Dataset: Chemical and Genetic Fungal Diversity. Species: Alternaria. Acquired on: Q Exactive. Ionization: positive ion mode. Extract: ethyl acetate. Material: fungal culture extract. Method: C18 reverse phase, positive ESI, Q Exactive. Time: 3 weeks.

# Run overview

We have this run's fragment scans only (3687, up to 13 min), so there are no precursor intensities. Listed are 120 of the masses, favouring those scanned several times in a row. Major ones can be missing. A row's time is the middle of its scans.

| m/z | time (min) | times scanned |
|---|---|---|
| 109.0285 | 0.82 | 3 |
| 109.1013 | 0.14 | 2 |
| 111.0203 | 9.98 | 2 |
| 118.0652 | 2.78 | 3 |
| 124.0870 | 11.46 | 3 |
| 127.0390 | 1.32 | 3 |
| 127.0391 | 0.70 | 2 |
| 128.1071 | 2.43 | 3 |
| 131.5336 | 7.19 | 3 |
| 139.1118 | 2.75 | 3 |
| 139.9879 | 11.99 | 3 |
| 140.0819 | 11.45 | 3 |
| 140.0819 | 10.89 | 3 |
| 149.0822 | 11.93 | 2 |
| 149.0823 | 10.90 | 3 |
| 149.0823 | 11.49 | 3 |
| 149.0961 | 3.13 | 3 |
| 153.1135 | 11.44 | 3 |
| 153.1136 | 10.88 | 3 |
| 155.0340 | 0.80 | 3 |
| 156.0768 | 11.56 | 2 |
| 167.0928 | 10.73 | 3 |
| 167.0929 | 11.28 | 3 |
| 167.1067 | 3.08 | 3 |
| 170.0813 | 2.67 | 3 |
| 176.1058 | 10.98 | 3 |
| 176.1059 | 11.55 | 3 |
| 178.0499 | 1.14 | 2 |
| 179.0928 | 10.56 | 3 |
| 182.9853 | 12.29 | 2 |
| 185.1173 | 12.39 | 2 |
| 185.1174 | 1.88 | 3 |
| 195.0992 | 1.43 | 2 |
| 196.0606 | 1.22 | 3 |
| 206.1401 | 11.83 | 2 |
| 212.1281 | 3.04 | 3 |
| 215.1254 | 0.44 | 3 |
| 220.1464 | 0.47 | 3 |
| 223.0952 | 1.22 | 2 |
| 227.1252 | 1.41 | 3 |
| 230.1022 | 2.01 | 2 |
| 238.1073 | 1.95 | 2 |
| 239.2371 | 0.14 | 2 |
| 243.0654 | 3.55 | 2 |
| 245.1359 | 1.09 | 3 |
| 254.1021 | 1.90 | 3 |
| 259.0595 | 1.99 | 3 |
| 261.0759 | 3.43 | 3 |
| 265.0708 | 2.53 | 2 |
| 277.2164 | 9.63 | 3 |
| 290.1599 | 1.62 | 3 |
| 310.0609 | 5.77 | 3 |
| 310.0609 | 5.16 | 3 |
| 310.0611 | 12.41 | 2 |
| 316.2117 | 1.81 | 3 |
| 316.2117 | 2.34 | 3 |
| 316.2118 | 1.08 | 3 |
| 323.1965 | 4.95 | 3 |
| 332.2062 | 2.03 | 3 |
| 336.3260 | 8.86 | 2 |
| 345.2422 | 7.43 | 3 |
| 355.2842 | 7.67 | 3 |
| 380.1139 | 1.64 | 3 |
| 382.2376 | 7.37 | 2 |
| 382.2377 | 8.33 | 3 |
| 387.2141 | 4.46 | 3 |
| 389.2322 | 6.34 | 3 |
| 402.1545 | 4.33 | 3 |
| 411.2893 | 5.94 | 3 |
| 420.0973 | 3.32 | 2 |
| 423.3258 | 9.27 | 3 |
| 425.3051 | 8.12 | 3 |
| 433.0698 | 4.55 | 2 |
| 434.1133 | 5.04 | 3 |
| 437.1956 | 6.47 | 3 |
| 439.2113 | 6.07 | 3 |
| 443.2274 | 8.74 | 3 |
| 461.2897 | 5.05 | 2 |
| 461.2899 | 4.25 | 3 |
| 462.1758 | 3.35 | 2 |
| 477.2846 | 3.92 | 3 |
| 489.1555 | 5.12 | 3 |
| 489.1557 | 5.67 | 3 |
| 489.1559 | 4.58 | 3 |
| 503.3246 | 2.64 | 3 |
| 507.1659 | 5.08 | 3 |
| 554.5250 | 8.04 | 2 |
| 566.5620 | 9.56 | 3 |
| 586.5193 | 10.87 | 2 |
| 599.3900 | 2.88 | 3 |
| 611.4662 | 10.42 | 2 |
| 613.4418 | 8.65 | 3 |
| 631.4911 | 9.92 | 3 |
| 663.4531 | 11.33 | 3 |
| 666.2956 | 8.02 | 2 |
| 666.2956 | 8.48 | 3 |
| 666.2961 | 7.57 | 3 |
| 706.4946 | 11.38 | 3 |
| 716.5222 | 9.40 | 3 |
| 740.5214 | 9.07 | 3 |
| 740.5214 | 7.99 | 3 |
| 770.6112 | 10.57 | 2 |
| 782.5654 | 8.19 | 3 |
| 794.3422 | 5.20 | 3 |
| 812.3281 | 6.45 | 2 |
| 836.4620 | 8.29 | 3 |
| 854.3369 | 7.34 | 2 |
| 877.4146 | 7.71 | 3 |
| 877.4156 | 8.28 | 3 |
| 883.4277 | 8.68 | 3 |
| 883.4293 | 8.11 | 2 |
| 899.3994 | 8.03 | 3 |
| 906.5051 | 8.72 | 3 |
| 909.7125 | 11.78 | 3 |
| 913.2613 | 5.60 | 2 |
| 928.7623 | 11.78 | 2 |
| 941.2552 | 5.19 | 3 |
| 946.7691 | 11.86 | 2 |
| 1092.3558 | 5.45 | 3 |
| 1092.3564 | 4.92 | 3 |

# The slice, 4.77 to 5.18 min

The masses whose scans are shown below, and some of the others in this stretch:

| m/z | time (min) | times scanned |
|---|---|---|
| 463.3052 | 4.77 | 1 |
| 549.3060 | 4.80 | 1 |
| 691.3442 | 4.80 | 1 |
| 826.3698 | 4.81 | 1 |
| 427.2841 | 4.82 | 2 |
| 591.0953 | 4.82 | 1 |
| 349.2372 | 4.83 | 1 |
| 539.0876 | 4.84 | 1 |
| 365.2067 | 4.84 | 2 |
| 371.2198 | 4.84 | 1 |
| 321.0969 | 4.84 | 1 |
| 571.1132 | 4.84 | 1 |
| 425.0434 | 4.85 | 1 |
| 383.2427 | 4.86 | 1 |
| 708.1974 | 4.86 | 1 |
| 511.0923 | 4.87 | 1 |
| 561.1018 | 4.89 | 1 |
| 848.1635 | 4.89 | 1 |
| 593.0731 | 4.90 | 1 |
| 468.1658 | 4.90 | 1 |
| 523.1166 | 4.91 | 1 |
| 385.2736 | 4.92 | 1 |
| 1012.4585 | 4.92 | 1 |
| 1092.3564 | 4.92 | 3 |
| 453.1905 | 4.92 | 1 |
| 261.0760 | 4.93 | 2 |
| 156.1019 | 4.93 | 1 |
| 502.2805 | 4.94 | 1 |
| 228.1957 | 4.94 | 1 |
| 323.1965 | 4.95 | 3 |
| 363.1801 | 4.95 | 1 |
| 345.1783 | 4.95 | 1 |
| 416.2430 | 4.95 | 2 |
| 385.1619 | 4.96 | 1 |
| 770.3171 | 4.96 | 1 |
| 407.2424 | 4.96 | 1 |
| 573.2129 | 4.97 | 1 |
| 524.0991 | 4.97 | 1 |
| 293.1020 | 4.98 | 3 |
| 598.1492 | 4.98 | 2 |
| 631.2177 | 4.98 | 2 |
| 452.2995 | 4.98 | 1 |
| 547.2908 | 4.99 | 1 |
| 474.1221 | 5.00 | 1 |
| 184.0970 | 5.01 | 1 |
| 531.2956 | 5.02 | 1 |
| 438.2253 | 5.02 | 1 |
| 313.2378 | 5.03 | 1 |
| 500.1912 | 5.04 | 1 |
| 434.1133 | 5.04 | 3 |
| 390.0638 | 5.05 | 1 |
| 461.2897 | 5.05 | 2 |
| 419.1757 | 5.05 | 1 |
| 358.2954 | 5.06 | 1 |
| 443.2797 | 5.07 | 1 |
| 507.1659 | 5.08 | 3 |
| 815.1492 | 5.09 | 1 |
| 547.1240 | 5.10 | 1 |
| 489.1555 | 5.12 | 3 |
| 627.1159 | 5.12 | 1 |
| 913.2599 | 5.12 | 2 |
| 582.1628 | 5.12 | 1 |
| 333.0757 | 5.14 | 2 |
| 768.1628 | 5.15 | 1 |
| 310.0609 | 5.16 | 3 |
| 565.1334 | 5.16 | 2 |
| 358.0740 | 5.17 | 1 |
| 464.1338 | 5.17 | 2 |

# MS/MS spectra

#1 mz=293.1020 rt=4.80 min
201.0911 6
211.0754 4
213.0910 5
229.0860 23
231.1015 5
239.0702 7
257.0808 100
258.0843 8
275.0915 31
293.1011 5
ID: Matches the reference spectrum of Altenuene. Formula C15H16O6, ion [M+H]+, structure COc1cc(O)c2c(c1)C1=CC(O)C(O)CC1(C)OC2=O. Class: Organoheterocyclic compounds / Benzopyrans.
Peaks:
293.1011 C15H17O6+ (precursor)
275.0915 C15H15O5+ (H2O lost)
257.0808 C15H13O4+ (2 H2O lost)
239.0702 C15H11O3+ (3 H2O lost)
231.1015 C14H15O3+ (CH2O3 lost)
229.0860 C14H13O3+ (CH2O2 + H2O lost)
213.0910 C14H13O2+ (CH4O4 lost)
211.0754 C14H11O2+
201.0911 C13H13O2+ (C2H4O4 lost)

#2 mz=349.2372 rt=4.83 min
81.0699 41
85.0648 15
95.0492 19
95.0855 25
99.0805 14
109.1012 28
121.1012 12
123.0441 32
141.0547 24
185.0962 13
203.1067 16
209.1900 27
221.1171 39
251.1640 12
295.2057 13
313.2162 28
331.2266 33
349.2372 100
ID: Likely formula C21H32O4 ([M+H]+, ion C21H33O4+). Confidence 0.81. Likely class: Prenol lipids.
Peaks:
349.2372 C21H33O4+ (precursor)
331.2266 C21H31O3+ (H2O lost)
313.2162 C21H29O2+ (2 H2O lost)
295.2057 C21H27O+ (3 H2O lost)
251.1640 C15H23O3+ (C6H10O lost)
221.1171 C13H17O3+
209.1900 C14H25O+
203.1067 C13H15O2+
185.0962 C13H13O+
141.0547 C7H9O3+
123.0441 C7H7O2+
121.1012 C9H13+
109.1012 C8H13+
99.0805 C6H11O+
95.0855 C7H11+
95.0492 C6H7O+
85.0648 C5H9O+
81.0699 C6H9+

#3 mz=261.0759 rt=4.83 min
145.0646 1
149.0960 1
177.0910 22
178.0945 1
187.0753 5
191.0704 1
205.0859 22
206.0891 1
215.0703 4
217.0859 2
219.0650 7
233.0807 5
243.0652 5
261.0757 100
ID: Composition C14H13O5+; not identified further. Confidence 0.99.
Peaks:
261.0757 C14H13O5+ (precursor)
243.0652 C14H11O4+ (H2O lost)
233.0807 C13H13O4+ (CO lost)
219.0650 C12H11O4+ (C2H2O lost)
217.0859 C13H13O3+ (CO2 lost)
215.0703 C13H11O3+ (CH2O2 lost)
205.0859 C12H13O3+ (C2O2 lost)
191.0704 C11H11O3+ (C3H2O2 lost)
187.0753 C12H11O2+ (C2H2O3 lost)
177.0910 C11H13O2+ (C3O3 lost)

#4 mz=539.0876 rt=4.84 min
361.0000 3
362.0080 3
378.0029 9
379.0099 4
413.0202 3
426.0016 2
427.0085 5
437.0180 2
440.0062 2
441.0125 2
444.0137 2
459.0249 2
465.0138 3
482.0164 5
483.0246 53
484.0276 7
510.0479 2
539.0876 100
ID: Precursor ion composition C22H13F2N8O7+; no structure assigned.

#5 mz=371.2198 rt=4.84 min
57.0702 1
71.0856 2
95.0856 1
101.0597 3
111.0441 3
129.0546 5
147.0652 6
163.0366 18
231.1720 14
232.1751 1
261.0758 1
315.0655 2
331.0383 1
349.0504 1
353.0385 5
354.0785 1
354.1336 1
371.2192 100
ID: Elutes with scan 2, and together they fit one molecule, C21H32O4, as [M+H]+ there and [M+Na]+ here. That would make the ion C21H32NaO4+.
Peaks:
371.2192 C21H32NaO4+ (precursor)
231.1720 C14H24NaO+
163.0366 C7H8NaO3+
147.0652 C6H11O4+
129.0546 C6H9O3+
111.0441 C6H7O2+
101.0597 C5H9O2+
95.0856 C7H11+
71.0856 C5H11+
57.0702 C4H9+

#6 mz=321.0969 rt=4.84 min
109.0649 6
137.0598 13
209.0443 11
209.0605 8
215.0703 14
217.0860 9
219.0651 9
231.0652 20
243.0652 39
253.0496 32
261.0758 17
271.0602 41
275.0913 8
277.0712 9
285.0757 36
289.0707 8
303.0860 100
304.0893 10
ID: Likely formula C16H16O7 ([M+H]+, ion C16H17O7+). Confidence 0.91.
Peaks:
303.0860 C16H15O6+ (H2O lost)
289.0707 C15H13O6+ (CH4O lost)
285.0757 C16H13O5+ (2 H2O lost)
277.0712 C14H13O6+ (C2H4O lost)
275.0913 C15H15O5+ (CH2O2 lost)
271.0602 C15H11O5+
261.0758 C14H13O5+ (C2H4O2 lost)
253.0496 C15H9O4+
243.0652 C14H11O4+ (C2H6O3 lost)
231.0652 C13H11O4+ (C3H6O3 lost)
219.0651 C12H11O4+
217.0860 C13H13O3+
215.0703 C13H11O3+
209.0605 C14H9O2+
209.0443 C10H9O5+
137.0598 C8H9O2+
109.0649 C7H9O+

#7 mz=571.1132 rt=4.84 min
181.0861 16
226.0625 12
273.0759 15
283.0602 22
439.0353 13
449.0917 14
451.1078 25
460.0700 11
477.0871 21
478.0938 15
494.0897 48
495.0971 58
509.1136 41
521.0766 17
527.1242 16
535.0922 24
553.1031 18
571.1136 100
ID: Neutral losses: H2O to 553.1031, 2 H2O to 535.0922, CO2 to 527.1242. Formula candidates: C33H19N2O8+ 0.14.

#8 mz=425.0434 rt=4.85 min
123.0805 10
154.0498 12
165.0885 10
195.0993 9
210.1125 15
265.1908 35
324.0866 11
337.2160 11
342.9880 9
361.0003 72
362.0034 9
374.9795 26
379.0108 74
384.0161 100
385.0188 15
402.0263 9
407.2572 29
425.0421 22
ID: Small ions: 154.0498 C7H8NO3+, 123.0805 C8H11O+.

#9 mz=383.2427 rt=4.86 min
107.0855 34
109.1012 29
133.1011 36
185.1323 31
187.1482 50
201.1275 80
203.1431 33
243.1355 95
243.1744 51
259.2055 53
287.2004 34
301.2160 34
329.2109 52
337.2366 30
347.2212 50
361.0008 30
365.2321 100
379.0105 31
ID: Likely formula C21H34O6 ([M+H]+, ion C21H35O6+). Confidence 0.94.
Peaks:
365.2321 C21H33O5+ (H2O lost)
347.2212 C21H31O4+ (2 H2O lost)
337.2366 C20H33O4+ (CH2O2 lost)
329.2109 C21H29O3+ (3 H2O lost)
301.2160 C20H29O2+
287.2004 C19H27O2+
259.2055 C18H27O+
203.1431 C14H19O+
201.1275 C14H17O+
187.1482 C14H19+
185.1323 C14H17+
133.1011 C10H13+
109.1012 C8H13+
107.0855 C8H11+

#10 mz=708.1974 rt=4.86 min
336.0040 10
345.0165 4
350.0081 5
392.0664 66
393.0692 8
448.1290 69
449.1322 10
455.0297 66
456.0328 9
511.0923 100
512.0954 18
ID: Unassigned.

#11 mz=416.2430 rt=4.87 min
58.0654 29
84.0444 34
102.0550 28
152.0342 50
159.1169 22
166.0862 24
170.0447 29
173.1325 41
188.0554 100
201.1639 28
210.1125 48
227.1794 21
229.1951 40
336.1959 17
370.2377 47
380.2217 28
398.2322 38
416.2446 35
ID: Likely formula C24H33NO5 ([M+H]+, ion C24H34NO5+). Confidence 0.99.
Peaks:
416.2446 C24H34NO5+ (precursor)
398.2322 C24H32NO4+ (H2O lost)
380.2217 C24H30NO3+ (2 H2O lost)
370.2377 C23H32NO3+ (CH2O2 lost)
336.1959 C22H26NO2+
229.1951 C17H25+
227.1794 C17H23+
210.1125 C11H16NO3+
201.1639 C15H21+
188.0554 C7H10NO5+
173.1325 C13H17+
170.0447 C7H8NO4+
166.0862 C9H12NO2+
159.1169 C12H15+
152.0342 C7H6NO3+
102.0550 C4H8NO2+
84.0444 C4H6NO+
58.0654 C3H8N+

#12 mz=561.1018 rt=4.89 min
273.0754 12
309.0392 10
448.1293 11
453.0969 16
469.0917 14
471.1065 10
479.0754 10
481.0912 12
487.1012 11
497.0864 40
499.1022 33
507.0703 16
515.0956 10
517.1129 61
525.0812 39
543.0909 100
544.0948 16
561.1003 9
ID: Likely formula C29H20O12 ([M+H]+, ion C29H21O12+). Confidence 0.93.
Peaks:
561.1003 C29H21O12+ (precursor)
543.0909 C29H19O11+ (H2O lost)
525.0812 C29H17O10+ (2 H2O lost)
517.1129 C28H21O10+ (CO2 lost)
515.0956 C28H19O10+ (CH2O2 lost)
507.0703 C29H15O9+ (3 H2O lost)
499.1022 C28H19O9+ (CH2O3 lost)
497.0864 C28H17O9+ (CH2O2 + H2O lost)
487.1012 C27H19O9+ (C2H2O3 lost)
481.0912 C28H17O8+ (CH4O4 lost)
479.0754 C28H15O8+
471.1065 C27H19O8+ (C2H2O4 lost)
469.0917 C27H17O8+ (C2H4O4 lost)
453.0969 C27H17O7+
309.0392 C17H9O6+
273.0754 C15H13O5+

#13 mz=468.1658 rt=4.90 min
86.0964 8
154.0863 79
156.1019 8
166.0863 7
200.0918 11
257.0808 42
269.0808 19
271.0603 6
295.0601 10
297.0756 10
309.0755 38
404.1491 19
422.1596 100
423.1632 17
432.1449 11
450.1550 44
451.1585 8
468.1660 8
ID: Composition C25H26NO8+; not identified further. Confidence 0.99.
Peaks:
468.1660 C25H26NO8+ (precursor)
450.1550 C25H24NO7+ (H2O lost)
432.1449 C25H22NO6+ (2 H2O lost)
422.1596 C24H24NO6+ (CH2O2 lost)
404.1491 C24H22NO5+ (CH2O2 + H2O lost)
309.0755 C18H13O5+
297.0756 C17H13O5+
295.0601 C17H11O5+
271.0603 C15H11O5+
269.0808 C16H13O4+
257.0808 C15H13O4+
200.0918 C9H14NO4+
166.0863 C9H12NO2+
156.1019 C8H14NO2+
154.0863 C8H12NO2+
86.0964 C5H12N+

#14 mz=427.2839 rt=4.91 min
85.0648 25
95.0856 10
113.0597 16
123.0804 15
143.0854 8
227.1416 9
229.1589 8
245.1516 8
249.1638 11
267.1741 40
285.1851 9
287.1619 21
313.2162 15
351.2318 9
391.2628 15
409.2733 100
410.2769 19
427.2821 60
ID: Composition C27H39O4+; not identified further. Confidence 1.00.
Peaks:
427.2821 C27H39O4+ (precursor)
409.2733 C27H37O3+ (H2O lost)
391.2628 C27H35O2+ (2 H2O lost)
351.2318 C24H31O2+ (C3H8O2 lost)
313.2162 C21H29O2+
285.1851 C19H25O2+
267.1741 C19H23O+
249.1638 C19H21+
229.1589 C16H21O+
143.0854 C11H11+
123.0804 C8H11O+
113.0597 C6H9O2+
95.0856 C7H11+
85.0648 C5H9O+

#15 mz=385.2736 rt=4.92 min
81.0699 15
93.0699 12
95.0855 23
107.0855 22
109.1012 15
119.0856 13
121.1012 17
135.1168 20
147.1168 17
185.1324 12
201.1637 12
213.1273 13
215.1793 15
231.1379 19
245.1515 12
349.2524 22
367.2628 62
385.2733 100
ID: Composition C25H37O3+; not identified further. Confidence 1.00.
Peaks:
385.2733 C25H37O3+ (precursor)
367.2628 C25H35O2+ (H2O lost)
349.2524 C25H33O+ (2 H2O lost)
231.1379 C15H19O2+
215.1793 C16H23+
213.1273 C15H17O+
201.1637 C15H21+
185.1324 C14H17+
147.1168 C11H15+
135.1168 C10H15+
121.1012 C9H13+
119.0856 C9H11+
109.1012 C8H13+
107.0855 C8H11+
95.0855 C7H11+
93.0699 C7H9+
81.0699 C6H9+

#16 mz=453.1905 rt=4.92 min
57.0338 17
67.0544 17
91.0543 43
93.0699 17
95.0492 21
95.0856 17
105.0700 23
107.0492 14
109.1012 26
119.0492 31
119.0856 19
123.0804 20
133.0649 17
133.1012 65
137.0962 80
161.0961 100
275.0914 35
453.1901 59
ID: Composition C26H29O7+; not identified further. Confidence 0.99.
Peaks:
453.1901 C26H29O7+ (precursor)
275.0914 C15H15O5+
161.0961 C11H13O+
137.0962 C9H13O+
133.1012 C10H13+
133.0649 C9H9O+
123.0804 C8H11O+
119.0856 C9H11+
119.0492 C8H7O+
109.1012 C8H13+
107.0492 C7H7O+
105.0700 C8H9+
95.0856 C7H11+
95.0492 C6H7O+
93.0699 C7H9+
91.0543 C7H7+
67.0544 C5H7+
57.0338 C3H5O+

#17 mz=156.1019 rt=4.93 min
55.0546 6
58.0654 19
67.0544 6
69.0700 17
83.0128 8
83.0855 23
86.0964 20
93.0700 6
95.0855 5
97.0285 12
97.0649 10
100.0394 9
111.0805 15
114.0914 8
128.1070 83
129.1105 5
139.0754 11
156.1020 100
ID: Level 3: C8H13NO2 | [M+H]+ | Bemegride or isomer | CCC1(C)CC(=O)NC(=O)C1. (Organoheterocyclic compounds / Piperidines).
Peaks:
156.1020 C8H14NO2+ (precursor)
139.0754 C8H11O2+ (NH3 lost)
128.1070 C7H14NO+ (CO lost)
114.0914 C6H12NO+ (C2H2O lost)
111.0805 C7H11O+ (CH3NO lost)
97.0649 C6H9O+ (C2H5NO lost)
93.0700 C7H9+ (CH5NO2 lost)
86.0964 C5H12N+ (C3H2O2 lost)
83.0855 C6H11+ (C2H3NO2 lost)
69.0700 C5H9+ (C3H5NO2 lost)
67.0544 C5H7+ (C3H7NO2 lost)
55.0546 C4H7+

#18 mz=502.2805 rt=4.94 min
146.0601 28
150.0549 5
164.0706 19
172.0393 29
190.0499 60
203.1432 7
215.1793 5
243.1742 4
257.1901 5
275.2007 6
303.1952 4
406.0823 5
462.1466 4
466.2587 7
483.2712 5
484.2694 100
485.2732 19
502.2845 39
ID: Composition C28H40NO7+; not identified further. Confidence 0.97.
Peaks:
502.2845 C28H40NO7+ (precursor)
484.2694 C28H38NO6+ (H2O lost)
466.2587 C28H36NO5+ (2 H2O lost)
275.2007 C18H27O2+
257.1901 C18H25O+
243.1742 C17H23O+
215.1793 C16H23+
203.1432 C14H19O+
190.0499 C10H8NO3+
172.0393 C10H6NO2+
164.0706 C9H10NO2+
150.0549 C8H8NO2+
146.0601 C9H8NO+

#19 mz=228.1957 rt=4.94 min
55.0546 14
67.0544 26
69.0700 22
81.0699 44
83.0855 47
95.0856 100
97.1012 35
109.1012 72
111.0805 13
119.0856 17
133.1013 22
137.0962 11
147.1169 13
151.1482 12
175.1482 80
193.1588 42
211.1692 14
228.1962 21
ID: Composition C13H26NO2+; not identified further. Confidence 1.00. Likely class: Fatty Acyls.
Peaks:
228.1962 C13H26NO2+ (precursor)
211.1692 C13H23O2+ (NH3 lost)
193.1588 C13H21O+ (H2O + NH3 lost)
175.1482 C13H19+ (2 H2O + NH3 lost)
151.1482 C11H19+ (C2H7NO2 lost)
147.1169 C11H15+
133.1013 C10H13+
119.0856 C9H11+
111.0805 C7H11O+
109.1012 C8H13+
97.1012 C7H13+
95.0856 C7H11+
83.0855 C6H11+
81.0699 C6H9+
69.0700 C5H9+
67.0544 C5H7+
55.0546 C4H7+

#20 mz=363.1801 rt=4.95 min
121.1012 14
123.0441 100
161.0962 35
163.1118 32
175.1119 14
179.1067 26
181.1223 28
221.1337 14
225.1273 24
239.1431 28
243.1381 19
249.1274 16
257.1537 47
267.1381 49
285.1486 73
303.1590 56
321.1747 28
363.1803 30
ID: Likely formula C20H26O6 ([M+H]+, ion C20H27O6+). Confidence 0.95.
Peaks:
363.1803 C20H27O6+ (precursor)
303.1590 C18H23O4+ (C2H4O2 lost)
285.1486 C18H21O3+ (C2H6O3 lost)
267.1381 C18H19O2+
257.1537 C17H21O2+
249.1274 C18H17O+
243.1381 C16H19O2+
239.1431 C17H19O+
225.1273 C16H17O+
181.1223 C11H17O2+
179.1067 C11H15O2+
175.1119 C12H15O+
163.1118 C11H15O+
161.0962 C11H13O+
123.0441 C7H7O2+
121.1012 C9H13+

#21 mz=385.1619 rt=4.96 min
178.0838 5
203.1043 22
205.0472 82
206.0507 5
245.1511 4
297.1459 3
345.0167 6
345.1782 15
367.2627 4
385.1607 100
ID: Appears at about the same time as scan 20, and together they fit one molecule, C20H26O6, as [M+H]+ there and [M+Na]+ here. So this ion is probably C20H26NaO6+.
Peaks:
385.1607 C20H26NaO6+ (precursor)
297.1459 C17H22NaO3+ (C3H4O3 lost)
245.1511 C14H22NaO2+
205.0472 C9H10NaO4+
203.1043 C11H16NaO2+

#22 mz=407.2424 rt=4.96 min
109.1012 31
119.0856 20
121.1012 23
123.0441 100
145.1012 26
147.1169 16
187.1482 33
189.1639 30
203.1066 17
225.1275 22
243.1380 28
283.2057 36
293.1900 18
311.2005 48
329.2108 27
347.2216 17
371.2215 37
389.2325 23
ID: Composition C23H35O6+; not identified further. Confidence 1.00. Likely class: Prenol lipids.
Peaks:
389.2325 C23H33O5+ (H2O lost)
371.2215 C23H31O4+ (2 H2O lost)
347.2216 C21H31O4+ (C2H4O2 lost)
329.2108 C21H29O3+ (C2H6O3 lost)
311.2005 C21H27O2+
293.1900 C21H25O+
283.2057 C20H27O+
243.1380 C16H19O2+
203.1066 C13H15O2+
189.1639 C14H21+
187.1482 C14H19+
147.1169 C11H15+
145.1012 C11H13+
123.0441 C7H7O2+
121.1012 C9H13+
119.0856 C9H11+
109.1012 C8H13+

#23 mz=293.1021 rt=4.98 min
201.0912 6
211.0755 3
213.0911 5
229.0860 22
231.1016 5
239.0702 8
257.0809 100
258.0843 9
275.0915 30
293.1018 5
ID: [M+H]+ of Altenuene (C15H16O6); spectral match. COc1cc(O)c2c(c1)C1=CC(O)C(O)CC1(C)OC2=O. (Benzopyrans).
Peaks:
293.1018 C15H17O6+ (precursor)
275.0915 C15H15O5+ (H2O lost)
257.0809 C15H13O4+ (2 H2O lost)
239.0702 C15H11O3+ (3 H2O lost)
231.1016 C14H15O3+ (CH2O3 lost)
229.0860 C14H13O3+ (CH2O2 + H2O lost)
213.0911 C14H13O2+ (CH4O4 lost)
211.0755 C14H11O2+
201.0912 C13H13O2+ (C2H4O4 lost)

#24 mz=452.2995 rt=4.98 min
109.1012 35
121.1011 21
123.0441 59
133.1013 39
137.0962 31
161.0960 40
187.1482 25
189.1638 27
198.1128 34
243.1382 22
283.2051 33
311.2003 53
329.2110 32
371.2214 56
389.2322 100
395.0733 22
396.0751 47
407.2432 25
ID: Composition C25H42NO6+; not identified further. Confidence 0.98. Likely class: Prenol lipids.
Peaks:
407.2432 C23H35O6+ (C2H7N lost)
389.2322 C23H33O5+
371.2214 C23H31O4+
243.1382 C16H19O2+
198.1128 C10H16NO3+
189.1638 C14H21+
187.1482 C14H19+
161.0960 C11H13O+
137.0962 C9H13O+
133.1013 C10H13+
123.0441 C7H7O2+
121.1011 C9H13+
109.1012 C8H13+

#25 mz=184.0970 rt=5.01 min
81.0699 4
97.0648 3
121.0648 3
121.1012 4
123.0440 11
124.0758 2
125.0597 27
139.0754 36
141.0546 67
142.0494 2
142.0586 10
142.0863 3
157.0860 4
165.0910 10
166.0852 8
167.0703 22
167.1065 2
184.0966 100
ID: Composition C9H14NO3+; not identified further. Confidence 0.99.
Peaks:
184.0966 C9H14NO3+ (precursor)
167.0703 C9H11O3+ (NH3 lost)
157.0860 C8H13O3+ (HCN lost)
142.0863 C7H12NO2+ (C2H2O lost)
141.0546 C7H9O3+ (C2H5N lost)
139.0754 C8H11O2+ (CH3NO lost)
125.0597 C7H9O2+ (C2H5NO lost)
123.0440 C7H7O2+ (C2H7NO lost)
121.0648 C8H9O+ (CH5NO2 lost)
97.0648 C6H9O+ (C3H5NO2 lost)
81.0699 C6H9+

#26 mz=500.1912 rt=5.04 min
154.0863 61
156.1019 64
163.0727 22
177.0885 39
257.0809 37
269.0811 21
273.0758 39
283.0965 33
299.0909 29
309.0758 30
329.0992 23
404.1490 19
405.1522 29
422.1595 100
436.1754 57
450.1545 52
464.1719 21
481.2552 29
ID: Likely formula C26H29NO9 ([M+H]+, ion C26H30NO9+). Confidence 0.87.
Peaks:
464.1719 C26H26NO7+ (2 H2O lost)
450.1545 C25H24NO7+
436.1754 C25H26NO6+ (CH2O2 + H2O lost)
422.1595 C24H24NO6+ (C2H6O3 lost)
404.1490 C24H22NO5+
309.0758 C18H13O5+
299.0909 C17H15O5+
283.0965 C17H15O4+
273.0758 C15H13O5+
269.0811 C16H13O4+
257.0809 C15H13O4+
156.1019 C8H14NO2+
154.0863 C8H12NO2+

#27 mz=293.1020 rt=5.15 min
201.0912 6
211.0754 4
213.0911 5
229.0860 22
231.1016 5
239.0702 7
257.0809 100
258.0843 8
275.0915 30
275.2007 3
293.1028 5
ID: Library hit: Altenuene; C15H16O6; [M+H]+; COc1cc(O)c2c(c1)C1=CC(O)C(O)CC1(C)OC2=O. Compound class: Organoheterocyclic compounds > Benzopyrans.
Peaks:
293.1028 C15H17O6+ (precursor)
275.0915 C15H15O5+ (H2O lost)
257.0809 C15H13O4+ (2 H2O lost)
239.0702 C15H11O3+ (3 H2O lost)
231.1016 C14H15O3+ (CH2O3 lost)
229.0860 C14H13O3+ (CH2O2 + H2O lost)
213.0911 C14H13O2+ (CH4O4 lost)
211.0754 C14H11O2+
201.0912 C13H13O2+ (C2H4O4 lost)

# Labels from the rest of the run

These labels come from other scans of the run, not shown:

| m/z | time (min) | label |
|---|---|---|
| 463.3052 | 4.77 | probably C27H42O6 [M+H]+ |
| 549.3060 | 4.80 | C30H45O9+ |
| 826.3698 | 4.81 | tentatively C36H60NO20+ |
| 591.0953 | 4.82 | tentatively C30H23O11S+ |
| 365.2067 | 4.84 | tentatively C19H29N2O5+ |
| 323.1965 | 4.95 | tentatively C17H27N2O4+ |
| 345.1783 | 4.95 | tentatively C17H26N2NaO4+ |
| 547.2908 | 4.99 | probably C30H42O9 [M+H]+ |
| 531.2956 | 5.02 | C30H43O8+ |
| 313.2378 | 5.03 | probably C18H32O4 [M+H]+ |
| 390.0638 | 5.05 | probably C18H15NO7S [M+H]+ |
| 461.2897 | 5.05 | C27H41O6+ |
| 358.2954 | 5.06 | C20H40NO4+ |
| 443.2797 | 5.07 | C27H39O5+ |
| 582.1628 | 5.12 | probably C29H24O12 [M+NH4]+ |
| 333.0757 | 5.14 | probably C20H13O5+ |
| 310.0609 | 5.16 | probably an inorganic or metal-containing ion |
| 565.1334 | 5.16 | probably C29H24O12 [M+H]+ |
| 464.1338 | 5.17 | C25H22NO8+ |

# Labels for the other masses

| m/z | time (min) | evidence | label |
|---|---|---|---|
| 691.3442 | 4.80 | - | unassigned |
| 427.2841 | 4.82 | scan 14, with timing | probably [M+H-2H2O]+ of the molecule that gives 463.3052 (C27H42O6) |
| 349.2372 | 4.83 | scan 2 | probably C21H32O4 [M+H]+ |
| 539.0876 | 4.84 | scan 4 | C22H13F2N8O7+ |
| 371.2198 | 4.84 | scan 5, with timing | probably [M+Na]+ of the molecule that gives 349.2372 (C21H32O4) |
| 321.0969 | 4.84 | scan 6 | probably C16H16O7 [M+H]+ |
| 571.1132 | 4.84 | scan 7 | unassigned |
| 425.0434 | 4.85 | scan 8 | unassigned |
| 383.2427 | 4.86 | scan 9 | probably C21H34O6 [M+H]+ |
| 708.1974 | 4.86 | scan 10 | unassigned |
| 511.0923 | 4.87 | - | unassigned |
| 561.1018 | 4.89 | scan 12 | probably C29H20O12 [M+H]+ |
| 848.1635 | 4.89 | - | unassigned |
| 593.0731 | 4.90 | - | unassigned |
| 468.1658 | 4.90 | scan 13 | C25H26NO8+ |
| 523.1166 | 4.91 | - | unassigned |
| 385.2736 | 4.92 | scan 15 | C25H37O3+ |
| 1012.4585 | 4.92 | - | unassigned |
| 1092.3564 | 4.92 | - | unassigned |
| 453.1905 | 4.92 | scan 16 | C26H29O7+ |
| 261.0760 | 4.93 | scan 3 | C14H13O5+ |
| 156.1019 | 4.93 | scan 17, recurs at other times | tentatively Bemegride or an isomer, C8H13NO2 [M+H]+ (perhaps background, or a peak's tail) |
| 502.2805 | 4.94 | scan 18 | C28H40NO7+ |
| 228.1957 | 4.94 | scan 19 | C13H26NO2+ |
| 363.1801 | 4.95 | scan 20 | probably C20H26O6 [M+H]+ |
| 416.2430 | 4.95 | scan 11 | probably C24H33NO5 [M+H]+ |
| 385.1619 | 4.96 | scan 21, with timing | probably [M+Na]+ of the molecule that gives 363.1801 (C20H26O6) |
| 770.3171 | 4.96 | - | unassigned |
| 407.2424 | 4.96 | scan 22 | C23H35O6+ |
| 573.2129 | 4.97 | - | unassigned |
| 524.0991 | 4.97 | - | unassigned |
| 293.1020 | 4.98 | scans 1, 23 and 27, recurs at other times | putatively Altenuene, C15H16O6 [M+H]+ (perhaps background, or a peak's tail) |
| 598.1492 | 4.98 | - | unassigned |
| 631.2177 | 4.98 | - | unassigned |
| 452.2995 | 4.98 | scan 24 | C25H42NO6+ |
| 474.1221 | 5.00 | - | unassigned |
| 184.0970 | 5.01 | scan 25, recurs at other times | C9H14NO3+ (perhaps background, or a peak's tail) |
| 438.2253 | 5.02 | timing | probably [M+Na]+ of the molecule that gives 416.2430 (C24H33NO5) |
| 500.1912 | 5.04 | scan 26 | probably C26H29NO9 [M+H]+ |
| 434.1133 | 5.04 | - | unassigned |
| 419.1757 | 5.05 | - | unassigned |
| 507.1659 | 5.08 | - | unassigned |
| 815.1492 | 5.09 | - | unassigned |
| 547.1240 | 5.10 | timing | probably [M+H-H2O]+ of the molecule that gives 565.1334 (C29H24O12) |
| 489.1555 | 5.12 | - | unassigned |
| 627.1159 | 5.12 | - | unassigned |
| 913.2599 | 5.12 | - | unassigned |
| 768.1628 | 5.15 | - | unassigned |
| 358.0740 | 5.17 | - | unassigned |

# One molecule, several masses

- At 4.77 min, 2 masses probably come from one molecule, C27H42O6: 463.3052 [M+H]+ and 427.2841 [M+H-2H2O]+.
- At 4.83 min, 2 masses probably come from one molecule, C21H32O4: 349.2372 [M+H]+ and 371.2198 [M+Na]+.
- At 4.95 min, 2 masses probably come from one molecule, C20H26O6: 363.1801 [M+H]+ and 385.1619 [M+Na]+.
- At 4.95 min, 2 masses probably come from one molecule, C24H33NO5: 416.2430 [M+H]+ and 438.2253 [M+Na]+.
- At 5.16 min, 2 masses probably come from one molecule, C29H24O12: 565.1334 [M+H]+ and 547.1240 [M+H-H2O]+.